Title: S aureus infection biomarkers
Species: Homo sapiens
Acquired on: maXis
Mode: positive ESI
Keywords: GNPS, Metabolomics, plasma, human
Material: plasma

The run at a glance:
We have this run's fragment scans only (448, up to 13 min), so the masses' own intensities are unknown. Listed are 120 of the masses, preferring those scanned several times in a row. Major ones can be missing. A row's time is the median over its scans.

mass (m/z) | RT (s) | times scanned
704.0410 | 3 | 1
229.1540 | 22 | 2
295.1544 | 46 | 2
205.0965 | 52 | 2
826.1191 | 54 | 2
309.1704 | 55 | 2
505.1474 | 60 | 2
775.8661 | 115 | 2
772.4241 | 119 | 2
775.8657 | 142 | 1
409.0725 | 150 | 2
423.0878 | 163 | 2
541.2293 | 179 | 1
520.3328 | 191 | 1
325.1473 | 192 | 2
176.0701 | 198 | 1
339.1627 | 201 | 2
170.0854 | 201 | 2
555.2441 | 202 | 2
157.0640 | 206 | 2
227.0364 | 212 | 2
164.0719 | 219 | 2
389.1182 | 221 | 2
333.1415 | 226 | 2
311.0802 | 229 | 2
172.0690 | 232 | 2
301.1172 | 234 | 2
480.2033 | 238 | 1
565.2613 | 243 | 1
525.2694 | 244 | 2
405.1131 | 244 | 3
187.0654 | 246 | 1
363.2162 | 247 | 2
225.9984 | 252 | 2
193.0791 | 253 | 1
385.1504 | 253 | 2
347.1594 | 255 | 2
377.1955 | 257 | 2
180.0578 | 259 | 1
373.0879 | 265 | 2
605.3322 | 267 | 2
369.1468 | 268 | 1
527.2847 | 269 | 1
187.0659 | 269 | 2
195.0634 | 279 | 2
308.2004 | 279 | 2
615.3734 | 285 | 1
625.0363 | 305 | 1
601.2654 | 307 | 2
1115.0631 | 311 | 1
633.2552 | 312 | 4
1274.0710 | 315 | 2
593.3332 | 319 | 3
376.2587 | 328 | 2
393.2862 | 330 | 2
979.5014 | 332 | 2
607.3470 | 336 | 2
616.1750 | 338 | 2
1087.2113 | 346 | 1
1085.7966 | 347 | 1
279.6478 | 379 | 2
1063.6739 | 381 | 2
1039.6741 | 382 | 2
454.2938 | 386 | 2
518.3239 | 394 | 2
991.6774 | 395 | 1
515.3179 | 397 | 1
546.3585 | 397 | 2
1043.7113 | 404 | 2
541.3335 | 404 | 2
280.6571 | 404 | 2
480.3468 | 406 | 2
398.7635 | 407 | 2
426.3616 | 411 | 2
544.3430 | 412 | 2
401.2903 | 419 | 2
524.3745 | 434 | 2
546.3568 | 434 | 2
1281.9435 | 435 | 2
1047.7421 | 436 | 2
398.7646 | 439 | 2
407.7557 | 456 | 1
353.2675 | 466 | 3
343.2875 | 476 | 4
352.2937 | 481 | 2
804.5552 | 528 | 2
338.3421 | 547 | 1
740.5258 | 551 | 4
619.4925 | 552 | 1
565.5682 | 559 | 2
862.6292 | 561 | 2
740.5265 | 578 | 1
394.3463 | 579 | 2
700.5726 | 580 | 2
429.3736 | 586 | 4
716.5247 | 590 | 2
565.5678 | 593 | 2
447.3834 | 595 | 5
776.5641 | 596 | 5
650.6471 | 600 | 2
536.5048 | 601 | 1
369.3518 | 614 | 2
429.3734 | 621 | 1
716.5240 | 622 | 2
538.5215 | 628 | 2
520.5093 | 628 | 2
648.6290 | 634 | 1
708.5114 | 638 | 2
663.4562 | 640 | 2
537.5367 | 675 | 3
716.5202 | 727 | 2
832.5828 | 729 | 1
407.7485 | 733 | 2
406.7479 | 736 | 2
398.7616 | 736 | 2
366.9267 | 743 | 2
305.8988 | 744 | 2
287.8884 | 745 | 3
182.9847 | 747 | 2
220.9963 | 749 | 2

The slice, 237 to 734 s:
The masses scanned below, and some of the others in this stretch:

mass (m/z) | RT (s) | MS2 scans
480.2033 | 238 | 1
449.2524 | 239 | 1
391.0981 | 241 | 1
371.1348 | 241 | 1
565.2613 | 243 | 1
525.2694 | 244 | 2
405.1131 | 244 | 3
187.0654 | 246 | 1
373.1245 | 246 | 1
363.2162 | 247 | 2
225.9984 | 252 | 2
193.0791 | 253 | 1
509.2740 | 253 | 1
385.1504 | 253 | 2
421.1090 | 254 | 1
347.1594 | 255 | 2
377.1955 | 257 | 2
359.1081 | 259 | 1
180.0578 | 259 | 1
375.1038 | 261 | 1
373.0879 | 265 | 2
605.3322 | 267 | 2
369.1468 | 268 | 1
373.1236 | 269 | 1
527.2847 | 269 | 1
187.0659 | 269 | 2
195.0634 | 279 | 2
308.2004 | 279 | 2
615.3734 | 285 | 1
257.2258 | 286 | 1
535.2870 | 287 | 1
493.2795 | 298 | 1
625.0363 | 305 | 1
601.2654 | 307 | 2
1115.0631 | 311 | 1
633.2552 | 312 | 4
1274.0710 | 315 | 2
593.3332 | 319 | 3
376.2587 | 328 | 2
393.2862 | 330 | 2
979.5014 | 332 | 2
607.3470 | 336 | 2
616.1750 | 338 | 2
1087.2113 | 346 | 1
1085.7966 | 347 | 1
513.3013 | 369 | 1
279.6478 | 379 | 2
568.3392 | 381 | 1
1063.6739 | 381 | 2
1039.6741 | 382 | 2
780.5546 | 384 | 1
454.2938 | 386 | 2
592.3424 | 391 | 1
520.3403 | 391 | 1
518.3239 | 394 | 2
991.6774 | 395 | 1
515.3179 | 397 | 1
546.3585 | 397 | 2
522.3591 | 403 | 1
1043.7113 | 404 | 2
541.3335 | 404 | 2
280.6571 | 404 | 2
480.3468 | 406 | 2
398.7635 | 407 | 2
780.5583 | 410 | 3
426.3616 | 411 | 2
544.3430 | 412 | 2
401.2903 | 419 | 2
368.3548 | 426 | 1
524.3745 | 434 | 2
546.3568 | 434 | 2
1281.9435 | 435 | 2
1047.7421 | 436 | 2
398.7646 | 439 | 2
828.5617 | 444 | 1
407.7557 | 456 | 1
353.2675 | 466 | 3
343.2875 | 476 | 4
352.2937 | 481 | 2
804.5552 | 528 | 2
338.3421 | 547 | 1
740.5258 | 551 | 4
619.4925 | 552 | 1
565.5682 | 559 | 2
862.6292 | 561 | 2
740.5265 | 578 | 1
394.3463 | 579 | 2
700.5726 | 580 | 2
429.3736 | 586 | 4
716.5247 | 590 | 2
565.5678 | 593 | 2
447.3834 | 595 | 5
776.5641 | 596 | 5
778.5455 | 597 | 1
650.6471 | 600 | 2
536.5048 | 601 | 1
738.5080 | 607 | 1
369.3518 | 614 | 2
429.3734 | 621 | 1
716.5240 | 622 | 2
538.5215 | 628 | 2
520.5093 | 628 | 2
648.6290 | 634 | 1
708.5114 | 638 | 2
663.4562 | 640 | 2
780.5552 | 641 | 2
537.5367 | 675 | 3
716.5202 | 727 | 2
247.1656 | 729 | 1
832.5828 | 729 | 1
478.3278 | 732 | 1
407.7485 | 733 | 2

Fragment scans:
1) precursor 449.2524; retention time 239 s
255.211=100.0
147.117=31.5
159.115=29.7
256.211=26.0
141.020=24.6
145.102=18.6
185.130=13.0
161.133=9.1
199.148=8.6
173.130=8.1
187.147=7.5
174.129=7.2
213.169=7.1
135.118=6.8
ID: The ion is C25H37O7+. Class: Steroids and steroid derivatives.
Assigned peaks:
m/z 255.211 C19H27+ loss of C6H10O7
m/z 199.148 C15H19+
m/z 187.147 C14H19+
m/z 185.130 C14H17+
m/z 173.130 C13H17+
m/z 161.133 C12H17+
m/z 159.115 C12H15+
m/z 147.117 C11H15+
m/z 145.102 C11H13+
m/z 141.020 C6H5O4+
m/z 135.118 C10H15+

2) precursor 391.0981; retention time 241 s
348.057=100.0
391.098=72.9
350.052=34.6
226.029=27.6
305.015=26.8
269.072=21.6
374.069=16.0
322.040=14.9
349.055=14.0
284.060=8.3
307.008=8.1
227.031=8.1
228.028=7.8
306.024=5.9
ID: Mass differences fit NH3 to 374.069. Tentative formulas, best first: C18H19N2O6S+, score 0.10.

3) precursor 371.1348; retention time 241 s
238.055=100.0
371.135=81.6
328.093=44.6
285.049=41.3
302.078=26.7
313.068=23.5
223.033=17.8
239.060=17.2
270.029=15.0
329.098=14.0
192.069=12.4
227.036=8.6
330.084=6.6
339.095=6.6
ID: Tentative formulas, best first: C18H19N4O5+, score 0.16.

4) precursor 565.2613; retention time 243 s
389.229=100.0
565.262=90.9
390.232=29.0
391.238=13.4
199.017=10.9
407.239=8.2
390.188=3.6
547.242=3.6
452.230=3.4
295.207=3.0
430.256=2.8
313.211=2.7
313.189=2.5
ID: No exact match. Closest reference: Cholic acid glucuronide, CC(CCC(=O)O)C1CCC2C3C(O)CC4CC(OC5OC(C(=O)O)C(O)C(O)C5O)CCC4(C)C3CC(O)C12C ([M+Na]+ 607.3089), shifted by -42.0470 (-C3H6). That gives C27H42O11 ([M+Na]+). The formula is firmer than the structure.
Assigned peaks:
m/z 565.262 C27H42NaO11+ precursor
m/z 389.229 C21H34NaO5+ loss of C6H8O6
m/z 313.211 C19H30NaO2+
m/z 295.207 C21H27O+

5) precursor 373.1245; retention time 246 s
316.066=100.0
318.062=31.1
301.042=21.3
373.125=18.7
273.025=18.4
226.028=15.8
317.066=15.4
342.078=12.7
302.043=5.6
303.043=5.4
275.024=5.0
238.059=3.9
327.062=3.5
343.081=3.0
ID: C19H22ClN4S+; most likely C19H21ClN4S as [M+H]+. No structure assigned.
Assigned peaks:
m/z 373.125 C19H22ClN4S+ precursor
m/z 342.078 C18H17ClN3S+ loss of CH5N
m/z 316.066 C16H15ClN3S+ loss of C3H7N
m/z 303.043 C14H12ClN4S+ loss of C5H10
m/z 273.025 C14H10ClN2S+ loss of C5H12N2

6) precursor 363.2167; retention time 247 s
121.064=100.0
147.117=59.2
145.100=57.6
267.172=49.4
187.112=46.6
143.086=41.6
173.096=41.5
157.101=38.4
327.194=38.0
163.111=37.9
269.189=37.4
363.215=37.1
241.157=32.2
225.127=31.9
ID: [M+H]+ of C21H30O5. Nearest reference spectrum Hydrocortisone, C12(C)CCC(=O)C=C1CCC1C2C(O)CC2(C)C1CCC2(O)C(=O)CO; the fit is partial, so an isomer is as likely.
Assigned peaks:
m/z 363.215 C21H31O5+ precursor
m/z 269.189 C19H25O+ loss of C2H6O4
m/z 267.172 C19H23O+
m/z 241.157 C17H21O+ loss of C4H10O4
m/z 187.112 C13H15O+ loss of C8H16O4
m/z 173.096 C12H13O+ loss of C9H18O4
m/z 163.111 C11H15O+
m/z 157.101 C12H13+
m/z 147.117 C11H15+
m/z 145.100 C11H13+
m/z 143.086 C11H11+
m/z 121.064 C8H9O+

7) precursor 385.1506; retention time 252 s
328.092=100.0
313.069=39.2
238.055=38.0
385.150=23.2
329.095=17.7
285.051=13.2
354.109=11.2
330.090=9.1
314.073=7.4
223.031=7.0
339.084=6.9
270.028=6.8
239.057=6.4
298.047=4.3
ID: C20H25N4S2+; most likely C20H24N4S2 as [M+H]+. No structure assigned.
Assigned peaks:
m/z 385.150 C20H25N4S2+ precursor
m/z 354.109 C19H20N3S2+ loss of CH5N
m/z 328.092 C17H18N3S2+ loss of C3H7N
m/z 298.047 C15H12N3S2+ loss of C5H13N
m/z 285.051 C15H13N2S2+ loss of C5H12N2
m/z 223.031 C13H7N2S+ loss of C7H18N2S

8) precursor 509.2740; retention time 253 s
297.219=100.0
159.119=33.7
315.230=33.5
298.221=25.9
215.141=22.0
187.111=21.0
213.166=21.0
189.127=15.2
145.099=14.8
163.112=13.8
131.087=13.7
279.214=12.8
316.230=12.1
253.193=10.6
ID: The ion is C27H41O9+.
Assigned peaks:
m/z 315.230 C21H31O2+ loss of C6H10O7
m/z 297.219 C21H29O+
m/z 279.214 C14H31O5+
m/z 253.193 C19H25+
m/z 215.141 C15H19O+
m/z 189.127 C13H17O+
m/z 187.111 C13H15O+
m/z 163.112 C11H15O+
m/z 145.099 C11H13+
m/z 131.087 C10H11+

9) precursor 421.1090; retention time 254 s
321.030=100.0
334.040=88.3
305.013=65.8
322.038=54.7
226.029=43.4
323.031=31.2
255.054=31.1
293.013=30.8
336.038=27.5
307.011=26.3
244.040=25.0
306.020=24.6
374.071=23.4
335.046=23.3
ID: Not annotated.

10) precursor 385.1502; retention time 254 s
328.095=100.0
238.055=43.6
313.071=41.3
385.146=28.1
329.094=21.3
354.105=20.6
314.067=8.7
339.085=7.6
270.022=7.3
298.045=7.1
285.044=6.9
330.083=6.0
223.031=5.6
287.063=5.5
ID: C20H25N4S2+; most likely C20H24N4S2 as [M+H]+. No structure assigned.
Assigned peaks:
m/z 385.146 C20H25N4S2+ precursor
m/z 354.105 C19H20N3S2+ loss of CH5N
m/z 328.095 C17H18N3S2+ loss of C3H7N
m/z 298.045 C15H12N3S2+ loss of C5H13N
m/z 287.063 C15H15N2S2+ loss of C5H10N2
m/z 223.031 C13H7N2S+ loss of C7H18N2S

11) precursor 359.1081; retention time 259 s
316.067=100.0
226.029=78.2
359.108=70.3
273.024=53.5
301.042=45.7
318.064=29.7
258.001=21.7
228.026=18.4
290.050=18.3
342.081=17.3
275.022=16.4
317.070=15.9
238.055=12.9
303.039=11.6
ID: Mass differences fit NH3 to 342.081. Tentative formulas, best first: C14H19N2O9+, score 0.78. If right, neutral C14H18N2O9, [M+H]+. Assuming C14H19N2O9+: peaks explained: 342.081 C14H16NO9+, 316.067 C12H14NO9+, 290.050 C10H12NO9+, 273.024 C10H9O9+, 238.055 C7H12NO8+.

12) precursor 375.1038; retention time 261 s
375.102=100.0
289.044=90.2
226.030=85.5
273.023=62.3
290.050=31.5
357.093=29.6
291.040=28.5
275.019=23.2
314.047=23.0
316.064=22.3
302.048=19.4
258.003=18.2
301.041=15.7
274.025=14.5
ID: Mass differences fit H2O to 357.093. Tentative formulas, best first: C14H19N2O10+, score 0.65. If right, neutral C14H18N2O10, [M+H]+. Assuming C14H19N2O10+: fragment formulas: 357.093 C14H17N2O9+, 316.064 C12H14NO9+, 314.047 C12H12NO9+, 302.048 C11H12NO9+, 289.044 C13H9N2O6+, 275.019 C13H7O7+, 273.023 C10H9O9+.

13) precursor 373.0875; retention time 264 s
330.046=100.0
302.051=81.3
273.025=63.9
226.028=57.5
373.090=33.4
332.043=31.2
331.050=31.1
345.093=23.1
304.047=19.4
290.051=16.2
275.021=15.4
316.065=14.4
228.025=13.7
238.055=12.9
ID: Likely metal adduct ion.

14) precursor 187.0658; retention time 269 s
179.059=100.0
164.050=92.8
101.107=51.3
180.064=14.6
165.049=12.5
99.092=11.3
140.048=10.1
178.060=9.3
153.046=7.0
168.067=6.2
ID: Low-mass fragments fit 99.092 C5H11N2+.

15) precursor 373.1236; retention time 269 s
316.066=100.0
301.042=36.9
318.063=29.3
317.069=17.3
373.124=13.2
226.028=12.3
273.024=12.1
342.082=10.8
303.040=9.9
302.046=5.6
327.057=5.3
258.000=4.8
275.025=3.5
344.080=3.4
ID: C19H22ClN4S+; most likely C19H21ClN4S as [M+H]+. No structure assigned. Class: Benzodiazepines.
Assigned peaks:
m/z 373.124 C19H22ClN4S+ precursor
m/z 342.082 C18H17ClN3S+ loss of CH5N
m/z 316.066 C16H15ClN3S+ loss of C3H7N
m/z 273.024 C14H10ClN2S+ loss of C5H12N2

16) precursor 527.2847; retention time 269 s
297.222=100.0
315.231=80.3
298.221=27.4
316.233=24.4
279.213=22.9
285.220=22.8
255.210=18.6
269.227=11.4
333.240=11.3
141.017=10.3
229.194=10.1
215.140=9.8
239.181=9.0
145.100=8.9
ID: C27H43O10+; most likely C27H42O10 as [M+H]+. No structure assigned. Class: Steroids and steroid derivatives.
Chance of each structure for C27H42O10 [M+H]+:
CC12CCC(O)CC1CCC1C2CCC2(C)C1CCC2(O)C(=O)COC1OC(C(=O)O)C(O)C(O)C1O (0.15)
CC12CCC(OC3OC(C(=O)O)C(O)C(O)C3O)CC1CCC1C2CCC2(C)C1CCC2(O)C(=O)CO (0.07)
CC12CC(=O)C3C(CCC4CC(OC5OC(C(=O)O)C(O)C(O)C5O)CCC43C)C1CCC2C(O)CO (0.07)
something else (0.71)
Assigned peaks:
m/z 333.240 C21H33O3+ loss of C6H10O7
m/z 315.231 C21H31O2+
m/z 297.222 C21H29O+
m/z 285.220 C20H29O+
m/z 269.227 C20H29+
m/z 255.210 C19H27+
m/z 239.181 C18H23+
m/z 229.194 C17H25+
m/z 215.140 C15H19O+
m/z 145.100 C11H13+
m/z 141.017 C6H5O4+

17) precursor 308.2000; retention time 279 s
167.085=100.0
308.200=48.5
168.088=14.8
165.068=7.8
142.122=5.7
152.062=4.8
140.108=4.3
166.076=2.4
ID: Neutral formula C21H25NO ([M+H]+); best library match benztropine, SMILES CN1C2CCC1CC(OC(c1ccccc1)c1ccccc1)C2. (Benzene and substituted derivatives).
Assigned peaks:
m/z 308.200 C21H26NO+ precursor
m/z 167.085 C13H11+ loss of C8H15NO
m/z 165.068 C13H9+ loss of C8H17NO
m/z 142.122 C8H16NO+ loss of C13H10
m/z 140.108 C8H14NO+ loss of C13H12

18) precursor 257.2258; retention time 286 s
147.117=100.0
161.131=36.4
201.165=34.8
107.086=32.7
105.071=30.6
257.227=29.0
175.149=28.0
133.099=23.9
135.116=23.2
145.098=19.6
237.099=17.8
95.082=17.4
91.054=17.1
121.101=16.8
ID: The ion is C19H29+.
Assigned peaks:
m/z 257.227 C19H29+ precursor
m/z 201.165 C15H21+ loss of C4H8
m/z 175.149 C13H19+ loss of C6H10
m/z 161.131 C12H17+ loss of C7H12
m/z 147.117 C11H15+ loss of C8H14
m/z 135.116 C10H15+ loss of C9H14
m/z 133.099 C10H13+ loss of C9H16
m/z 121.101 C9H13+ loss of C10H16
m/z 107.086 C8H11+ loss of C11H18
m/z 105.071 C8H9+ loss of C11H20
m/z 91.054 C7H7+ loss of C12H22

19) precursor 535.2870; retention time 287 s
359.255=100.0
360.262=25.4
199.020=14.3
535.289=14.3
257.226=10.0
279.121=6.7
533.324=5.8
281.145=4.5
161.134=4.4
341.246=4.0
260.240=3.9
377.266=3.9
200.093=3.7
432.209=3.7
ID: C27H44NaO9+; most likely C27H44O9 as [M+Na]+. No structure assigned. Class: Steroids and steroid derivatives.
Chance of each structure for C27H44O9 [M+Na]+:
Pregnanetriol 3a-O-b-glucuronide, CC(O)C1(O)CCC2C3CCC4CC(OC5OC(C(=O)O)C(O)C(O)C5O)CCC4(C)C3CCC21C (0.09)
CC(O)C1CCC2C3CC(O)C4CC(OC5OC(C(=O)O)C(O)C(O)C5O)CCC4(C)C3CCC12C (0.04)
something else (0.87)
Assigned peaks:
m/z 535.289 C27H44NaO9+ precursor
m/z 359.255 C21H36NaO3+ loss of C6H8O6

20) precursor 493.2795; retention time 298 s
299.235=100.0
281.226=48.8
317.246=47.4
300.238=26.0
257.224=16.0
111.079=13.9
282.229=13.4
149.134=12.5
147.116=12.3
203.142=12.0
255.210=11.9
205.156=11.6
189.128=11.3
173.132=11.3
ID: The ion is C27H41O8+.
Assigned peaks:
m/z 317.246 C21H33O2+ loss of C6H8O6
m/z 299.235 C21H31O+ loss of C6H10O7
m/z 281.226 C21H29+
m/z 257.224 C19H29+
m/z 255.210 C19H27+
m/z 205.156 C14H21O+
m/z 203.142 C14H19O+
m/z 189.128 C13H17O+
m/z 173.132 C13H17+
m/z 149.134 C11H17+
m/z 147.116 C11H15+
m/z 111.079 C7H11O+

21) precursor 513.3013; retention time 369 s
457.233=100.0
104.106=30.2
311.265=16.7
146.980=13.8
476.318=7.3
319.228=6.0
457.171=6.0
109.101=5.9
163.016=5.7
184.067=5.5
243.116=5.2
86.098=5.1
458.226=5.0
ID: Low-mass fragments fit 104.106 C5H14NO+, 86.098 C5H12N+. Tentative formulas, best first: C22H45N2O11+, score 0.09.

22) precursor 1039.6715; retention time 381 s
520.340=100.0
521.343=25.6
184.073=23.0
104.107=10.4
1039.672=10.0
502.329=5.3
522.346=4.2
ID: Tentative composition C52H101N2O14P2+. Some main peaks are unassigned, so the spectrum may be mixed.

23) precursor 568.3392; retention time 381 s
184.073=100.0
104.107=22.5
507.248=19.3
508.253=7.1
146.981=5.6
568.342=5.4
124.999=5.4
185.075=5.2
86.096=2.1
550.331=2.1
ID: Likely the lipid LPC 22:6 (C30H50NO7P, [M+H]+).
Assigned peaks:
m/z 568.342 C30H51NO7P+ precursor
m/z 184.073 C5H15NO4P+
m/z 124.999 C2H6O4P+
m/z 104.107 C5H14NO+

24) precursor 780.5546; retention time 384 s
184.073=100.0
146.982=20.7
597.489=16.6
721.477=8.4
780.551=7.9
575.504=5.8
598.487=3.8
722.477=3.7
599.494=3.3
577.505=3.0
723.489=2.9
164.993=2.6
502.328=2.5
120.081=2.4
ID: Tentative composition C42H80NNaO8P+. Class: Glycerophospholipids.
Assigned peaks:
m/z 780.551 C42H80NNaO8P+ precursor
m/z 721.477 C39H71NaO8P+ loss of C3H9N
m/z 146.982 C2H5NaO4P+

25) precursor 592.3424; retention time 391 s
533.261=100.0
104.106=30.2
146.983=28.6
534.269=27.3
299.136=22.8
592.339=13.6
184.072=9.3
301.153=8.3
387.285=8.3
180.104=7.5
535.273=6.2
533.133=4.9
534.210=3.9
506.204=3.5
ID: Tentatively the lipid LPC 22:5 (C30H52NO7P, [M+Na]+).
Assigned peaks:
m/z 592.339 C30H52NNaO7P+ precursor
m/z 533.261 C27H43NaO7P+ loss of C3H9N
m/z 299.136 C13H25NaO4P+
m/z 104.106 C5H14NO+

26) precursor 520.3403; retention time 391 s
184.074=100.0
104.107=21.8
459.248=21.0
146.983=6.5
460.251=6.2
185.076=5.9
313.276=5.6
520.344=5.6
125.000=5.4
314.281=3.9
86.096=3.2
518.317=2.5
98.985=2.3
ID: Tentatively the lipid LPC 18:2 (C26H50NO7P, [M+H]+).
Assigned peaks:
m/z 520.344 C26H51NO7P+ precursor
m/z 313.276 C19H37O3+
m/z 146.983 C4H4O4P+
m/z 125.000 C2H6O4P+
m/z 104.107 C5H14NO+

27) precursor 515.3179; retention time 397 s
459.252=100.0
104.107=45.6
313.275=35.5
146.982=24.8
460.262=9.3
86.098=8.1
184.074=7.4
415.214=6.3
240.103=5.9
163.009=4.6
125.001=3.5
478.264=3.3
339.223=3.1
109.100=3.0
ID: Mass differences fit C4H8 to 459.252. Low-mass fragments fit 104.107 C5H14NO+.

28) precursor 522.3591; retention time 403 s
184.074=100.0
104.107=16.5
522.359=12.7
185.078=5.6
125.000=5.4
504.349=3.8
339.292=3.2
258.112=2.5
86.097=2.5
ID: The ion is C26H53NO7P+. Class: Glycerophospholipids.
Assigned peaks:
m/z 522.359 C26H53NO7P+ precursor
m/z 125.000 C2H6O4P+
m/z 104.107 C5H14NO+

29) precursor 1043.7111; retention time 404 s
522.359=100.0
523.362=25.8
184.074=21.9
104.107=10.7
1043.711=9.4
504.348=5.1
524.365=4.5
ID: The ion is C52H105N2O14P2+. Some main peaks are unassigned, so the spectrum may be mixed.

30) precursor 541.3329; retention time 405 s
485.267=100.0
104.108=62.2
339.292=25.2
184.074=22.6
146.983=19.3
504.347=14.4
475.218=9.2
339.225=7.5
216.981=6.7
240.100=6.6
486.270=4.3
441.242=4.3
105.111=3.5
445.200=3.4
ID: Mass differences fit C4H8 to 485.267. Low-mass fragments fit 104.108 C5H14NO+.

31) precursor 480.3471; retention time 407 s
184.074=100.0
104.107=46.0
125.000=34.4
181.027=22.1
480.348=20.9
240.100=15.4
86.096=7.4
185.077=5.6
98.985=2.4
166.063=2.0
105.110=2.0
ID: The ion is C24H51NO6P+.

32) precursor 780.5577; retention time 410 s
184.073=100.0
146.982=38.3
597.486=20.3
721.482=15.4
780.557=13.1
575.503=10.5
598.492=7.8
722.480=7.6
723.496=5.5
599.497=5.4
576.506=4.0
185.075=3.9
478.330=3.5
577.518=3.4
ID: Tentative composition C42H80NNaO8P+. Class: Glycerophospholipids.
Assigned peaks:
m/z 780.557 C42H80NNaO8P+ precursor
m/z 723.496 C39H73NaO8P+ loss of C3H7N
m/z 721.482 C39H71NaO8P+ loss of C3H9N
m/z 146.982 C2H5NaO4P+

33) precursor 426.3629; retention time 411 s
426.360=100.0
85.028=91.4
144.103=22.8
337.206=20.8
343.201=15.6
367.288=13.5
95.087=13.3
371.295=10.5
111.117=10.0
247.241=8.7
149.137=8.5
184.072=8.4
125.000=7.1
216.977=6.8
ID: The ion is C25H48NO4+. Class: Fatty Acyls. This scan alone may not settle the call.
Assigned peaks:
m/z 426.360 C25H48NO4+ precursor
m/z 247.241 C18H31+ loss of C7H17NO4
m/z 144.103 C7H14NO2+
m/z 111.117 C8H15+
m/z 95.087 C7H11+
m/z 85.028 C4H5O2+

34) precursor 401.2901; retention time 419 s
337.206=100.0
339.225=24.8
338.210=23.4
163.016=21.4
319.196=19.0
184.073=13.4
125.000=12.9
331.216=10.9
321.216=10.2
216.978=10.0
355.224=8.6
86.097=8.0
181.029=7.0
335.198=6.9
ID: Low-mass fragments fit 86.097 C5H12N+.

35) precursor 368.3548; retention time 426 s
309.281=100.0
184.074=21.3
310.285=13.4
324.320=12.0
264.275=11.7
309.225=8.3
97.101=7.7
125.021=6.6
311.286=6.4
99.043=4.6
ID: C23H46NO2+; most likely C23H46NO2 as [M]+. No structure assigned.
Assigned peaks:
m/z 309.281 C20H37O2+ loss of C3H9N
m/z 99.043 C5H7O2+
m/z 97.101 C7H13+

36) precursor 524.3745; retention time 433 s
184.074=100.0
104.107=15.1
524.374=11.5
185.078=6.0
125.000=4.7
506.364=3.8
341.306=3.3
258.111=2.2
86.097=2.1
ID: The ion is C26H55NO7P+. Class: Glycerophospholipids. This scan alone may not settle the call.
Assigned peaks:
m/z 524.374 C26H55NO7P+ precursor
m/z 125.000 C2H6O4P+
m/z 104.107 C5H14NO+

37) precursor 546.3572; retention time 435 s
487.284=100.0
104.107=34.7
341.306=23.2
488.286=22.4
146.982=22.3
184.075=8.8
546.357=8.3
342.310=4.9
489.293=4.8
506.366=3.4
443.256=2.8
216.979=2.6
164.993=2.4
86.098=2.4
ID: Tentatively the lipid LPC 18:0 (C26H54NO7P, [M+Na]+).
Assigned peaks:
m/z 489.293 C23H47NaO7P+ loss of C3H7N
m/z 487.284 C23H45NaO7P+ loss of C3H9N
m/z 341.306 C21H41O3+
m/z 104.107 C5H14NO+

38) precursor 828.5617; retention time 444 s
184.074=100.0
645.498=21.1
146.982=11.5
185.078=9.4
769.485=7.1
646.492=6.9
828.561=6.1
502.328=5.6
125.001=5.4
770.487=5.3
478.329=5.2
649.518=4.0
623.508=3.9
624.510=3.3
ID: Tentative composition C46H80NNaO8P+. Class: Glycerophospholipids.
Assigned peaks:
m/z 769.485 C43H71NaO8P+ loss of C3H9N

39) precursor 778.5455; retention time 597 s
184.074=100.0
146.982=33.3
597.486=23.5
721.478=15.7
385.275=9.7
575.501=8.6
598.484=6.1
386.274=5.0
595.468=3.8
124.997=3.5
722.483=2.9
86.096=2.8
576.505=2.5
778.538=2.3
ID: C44H77NO8P+; most likely C44H76NO8P as [M+H]+. No structure assigned.
Assigned peaks:
m/z 778.538 C44H77NO8P+ precursor
m/z 721.478 C41H70O8P+ loss of C3H7N
m/z 575.501 C37H67O4+

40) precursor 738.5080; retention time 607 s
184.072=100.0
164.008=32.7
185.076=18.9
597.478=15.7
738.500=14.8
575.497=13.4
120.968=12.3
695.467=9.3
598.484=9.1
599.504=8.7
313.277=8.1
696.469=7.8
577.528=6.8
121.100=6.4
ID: Tentative composition C39H74NNaO8P+. Class: Glycerophospholipids.
Assigned peaks:
m/z 738.500 C39H74NNaO8P+ precursor
m/z 695.467 C37H69NaO8P+ loss of C2H5N
m/z 599.504 C37H68NaO4+ loss of C2H6NO4P
m/z 164.008 C2H8NNaO4P+
m/z 120.968 C2H2O4P+

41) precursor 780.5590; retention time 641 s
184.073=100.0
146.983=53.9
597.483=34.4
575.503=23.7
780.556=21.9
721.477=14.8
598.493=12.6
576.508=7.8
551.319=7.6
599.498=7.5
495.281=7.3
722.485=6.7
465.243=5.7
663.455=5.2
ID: Tentatively the lipid PC 36:5 (C44H78NO8P, [M+H]+).
Assigned peaks:
m/z 780.556 C44H79NO8P+ precursor
m/z 721.477 C41H70O8P+ loss of C3H9N
m/z 663.455 C42H64O4P+
m/z 575.503 C37H67O4+
m/z 184.073 C5H15NO4P+
m/z 146.983 C4H4O4P+

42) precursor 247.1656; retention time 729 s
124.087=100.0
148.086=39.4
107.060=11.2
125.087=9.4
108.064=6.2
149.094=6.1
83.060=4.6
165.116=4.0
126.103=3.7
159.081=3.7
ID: Tentative composition C12H19N6+.
Assigned peaks:
m/z 148.086 C8H10N3+ loss of C4H9N3
m/z 124.087 C6H10N3+ loss of C6H9N3
m/z 107.060 C6H7N2+ loss of C6H12N4
m/z 83.060 C4H7N2+ loss of C8H12N4

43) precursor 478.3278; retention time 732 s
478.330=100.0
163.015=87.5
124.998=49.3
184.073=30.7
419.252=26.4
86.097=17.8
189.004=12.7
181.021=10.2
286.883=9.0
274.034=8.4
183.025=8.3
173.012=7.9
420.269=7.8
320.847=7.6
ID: The ion is C24H49NO6P+.
Assigned peaks:
m/z 478.330 C24H49NO6P+ precursor
m/z 419.252 C21H40O6P+ loss of C3H9N
m/z 163.015 C5H8O4P+
m/z 124.998 C2H6O4P+
m/z 86.097 C5H12N+

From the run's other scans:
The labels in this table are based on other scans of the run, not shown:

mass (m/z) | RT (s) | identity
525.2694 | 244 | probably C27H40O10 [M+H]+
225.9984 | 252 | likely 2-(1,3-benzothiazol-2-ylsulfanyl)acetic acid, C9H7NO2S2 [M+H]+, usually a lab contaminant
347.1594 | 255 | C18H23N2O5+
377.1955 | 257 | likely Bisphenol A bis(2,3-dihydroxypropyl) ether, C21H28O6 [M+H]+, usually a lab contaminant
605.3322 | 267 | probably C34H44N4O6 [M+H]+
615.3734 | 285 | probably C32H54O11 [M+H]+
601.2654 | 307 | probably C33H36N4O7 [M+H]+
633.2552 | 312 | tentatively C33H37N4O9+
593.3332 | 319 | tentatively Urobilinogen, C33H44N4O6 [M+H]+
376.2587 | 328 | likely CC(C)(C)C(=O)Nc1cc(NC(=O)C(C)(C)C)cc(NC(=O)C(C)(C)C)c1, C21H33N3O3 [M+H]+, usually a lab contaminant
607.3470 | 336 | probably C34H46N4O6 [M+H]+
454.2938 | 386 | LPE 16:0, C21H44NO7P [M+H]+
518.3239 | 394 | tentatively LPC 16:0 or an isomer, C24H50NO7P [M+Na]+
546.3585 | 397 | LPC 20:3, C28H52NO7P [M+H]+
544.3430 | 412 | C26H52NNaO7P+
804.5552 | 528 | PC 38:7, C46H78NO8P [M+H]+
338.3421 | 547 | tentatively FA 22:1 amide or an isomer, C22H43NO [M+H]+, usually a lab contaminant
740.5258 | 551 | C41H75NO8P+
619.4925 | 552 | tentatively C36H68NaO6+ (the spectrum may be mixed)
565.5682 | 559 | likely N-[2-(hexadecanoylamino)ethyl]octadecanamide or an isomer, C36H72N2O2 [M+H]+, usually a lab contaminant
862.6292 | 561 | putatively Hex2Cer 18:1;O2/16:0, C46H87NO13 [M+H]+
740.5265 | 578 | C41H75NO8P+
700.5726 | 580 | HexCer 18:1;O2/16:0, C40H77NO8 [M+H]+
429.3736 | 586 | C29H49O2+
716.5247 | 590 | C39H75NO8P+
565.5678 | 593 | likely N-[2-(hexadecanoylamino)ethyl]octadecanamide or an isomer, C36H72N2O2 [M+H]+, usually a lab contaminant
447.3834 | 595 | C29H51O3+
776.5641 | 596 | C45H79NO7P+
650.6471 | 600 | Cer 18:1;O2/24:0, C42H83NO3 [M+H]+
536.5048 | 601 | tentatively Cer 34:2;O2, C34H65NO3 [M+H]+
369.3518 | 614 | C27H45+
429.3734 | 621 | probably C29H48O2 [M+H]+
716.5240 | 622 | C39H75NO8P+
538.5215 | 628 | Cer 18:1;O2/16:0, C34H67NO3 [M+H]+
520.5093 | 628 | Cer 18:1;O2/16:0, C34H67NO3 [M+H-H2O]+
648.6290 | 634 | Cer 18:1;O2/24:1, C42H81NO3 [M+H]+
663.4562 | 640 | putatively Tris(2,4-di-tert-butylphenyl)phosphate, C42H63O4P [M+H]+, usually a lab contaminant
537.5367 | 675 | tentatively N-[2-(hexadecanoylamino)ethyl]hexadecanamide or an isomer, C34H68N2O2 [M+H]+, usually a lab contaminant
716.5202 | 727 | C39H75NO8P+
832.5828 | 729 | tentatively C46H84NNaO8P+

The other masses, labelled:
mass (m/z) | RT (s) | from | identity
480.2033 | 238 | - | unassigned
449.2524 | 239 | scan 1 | C25H37O7+
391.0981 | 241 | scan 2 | unassigned
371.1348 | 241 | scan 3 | unassigned
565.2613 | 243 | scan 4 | probably C27H42O11 [M+Na]+
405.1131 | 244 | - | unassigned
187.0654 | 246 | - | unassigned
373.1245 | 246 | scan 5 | probably C19H21ClN4S [M+H]+
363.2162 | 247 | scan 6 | tentatively Hydrocortisone or an isomer, C21H30O5 [M+H]+
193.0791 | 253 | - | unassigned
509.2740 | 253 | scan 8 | C27H41O9+
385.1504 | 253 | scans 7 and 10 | probably C20H24N4S2 [M+H]+
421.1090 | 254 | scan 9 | unassigned
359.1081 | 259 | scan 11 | unassigned
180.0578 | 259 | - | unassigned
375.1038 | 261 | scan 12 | unassigned
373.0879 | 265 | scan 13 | probably a metal adduct ion
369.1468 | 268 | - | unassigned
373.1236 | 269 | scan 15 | probably C19H21ClN4S [M+H]+
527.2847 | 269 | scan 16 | probably C27H42O10 [M+H]+
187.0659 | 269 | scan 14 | unassigned
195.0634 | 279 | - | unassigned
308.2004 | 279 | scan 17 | putatively benztropine, C21H25NO [M+H]+
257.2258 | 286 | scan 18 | C19H29+
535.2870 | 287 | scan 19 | probably C27H44O9 [M+Na]+
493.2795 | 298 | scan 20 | C27H41O8+
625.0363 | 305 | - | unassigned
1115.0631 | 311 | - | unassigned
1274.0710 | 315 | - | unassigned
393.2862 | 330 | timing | probably [M+NH4]+ of the molecule that gives 376.2587 (C21H33N3O3), usually a lab contaminant
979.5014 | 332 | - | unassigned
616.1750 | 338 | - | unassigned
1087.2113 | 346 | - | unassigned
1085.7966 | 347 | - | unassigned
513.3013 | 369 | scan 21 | unassigned
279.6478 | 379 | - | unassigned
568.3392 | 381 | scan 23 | likely LPC 22:6, C30H50NO7P [M+H]+
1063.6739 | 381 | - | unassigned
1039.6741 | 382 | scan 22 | tentatively C52H101N2O14P2+ (the spectrum may be mixed)
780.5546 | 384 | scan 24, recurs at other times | tentatively C42H80NNaO8P+ (perhaps background, or a peak's tail)
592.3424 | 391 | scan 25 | tentatively LPC 22:5, C30H52NO7P [M+Na]+
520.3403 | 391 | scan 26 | tentatively LPC 18:2, C26H50NO7P [M+H]+
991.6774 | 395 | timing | probably [2M+H]+ of the molecule that gives 518.3239 (tentatively LPC 16:0 or an isomer)
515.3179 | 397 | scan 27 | unassigned
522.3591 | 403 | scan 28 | C26H53NO7P+
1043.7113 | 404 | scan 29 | probably C52H105N2O14P2+ (the spectrum may be mixed)
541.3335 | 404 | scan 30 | unassigned
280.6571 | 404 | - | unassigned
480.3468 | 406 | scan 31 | probably C24H51NO6P+
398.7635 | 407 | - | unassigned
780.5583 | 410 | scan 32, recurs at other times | tentatively C42H80NNaO8P+ (perhaps background, or a peak's tail)
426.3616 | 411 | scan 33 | probably C25H48NO4+
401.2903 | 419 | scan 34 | unassigned
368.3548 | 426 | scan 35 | probably C23H46NO2 [M]+
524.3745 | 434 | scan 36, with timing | probably [M+H]+ of the molecule that gives 546.3568 (tentatively LPC 18:0)
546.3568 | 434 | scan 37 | tentatively LPC 18:0, C26H54NO7P [M+Na]+
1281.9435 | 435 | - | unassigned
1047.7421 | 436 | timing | probably [2M+H]+ of the molecule that gives 546.3568 (tentatively LPC 18:0)
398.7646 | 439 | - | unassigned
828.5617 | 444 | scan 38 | tentatively C46H80NNaO8P+
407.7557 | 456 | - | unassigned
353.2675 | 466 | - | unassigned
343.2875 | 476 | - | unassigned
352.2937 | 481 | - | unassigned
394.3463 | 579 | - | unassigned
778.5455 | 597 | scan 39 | probably C44H76NO8P [M+H]+
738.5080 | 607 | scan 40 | tentatively C39H74NNaO8P+
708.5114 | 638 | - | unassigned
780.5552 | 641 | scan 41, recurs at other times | tentatively PC 36:5, C44H78NO8P [M+H]+ (perhaps background, or a peak's tail)
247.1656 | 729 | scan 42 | tentatively C12H19N6+
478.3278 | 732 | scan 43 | C24H49NO6P+
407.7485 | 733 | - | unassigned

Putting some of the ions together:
- At 328 s, 2 masses probably come from one molecule, likely CC(C)(C)C(=O)Nc1cc(NC(=O)C(C)(C)C)cc(NC(=O)C(C)(C)C)c1 (C21H33N3O3), usually a lab contaminant: 376.2587 [M+H]+ and 393.2862 [M+NH4]+.
- At 394 s, 2 masses probably come from one molecule, tentatively LPC 16:0 or an isomer (C24H50NO7P): 518.3239 [M+Na]+ and 991.6774 [2M+H]+.
- At 434 s, 3 masses probably come from one molecule, tentatively LPC 18:0 (C26H54NO7P): 546.3568 [M+Na]+, 524.3745 [M+H]+ and 1047.7421 [2M+H]+.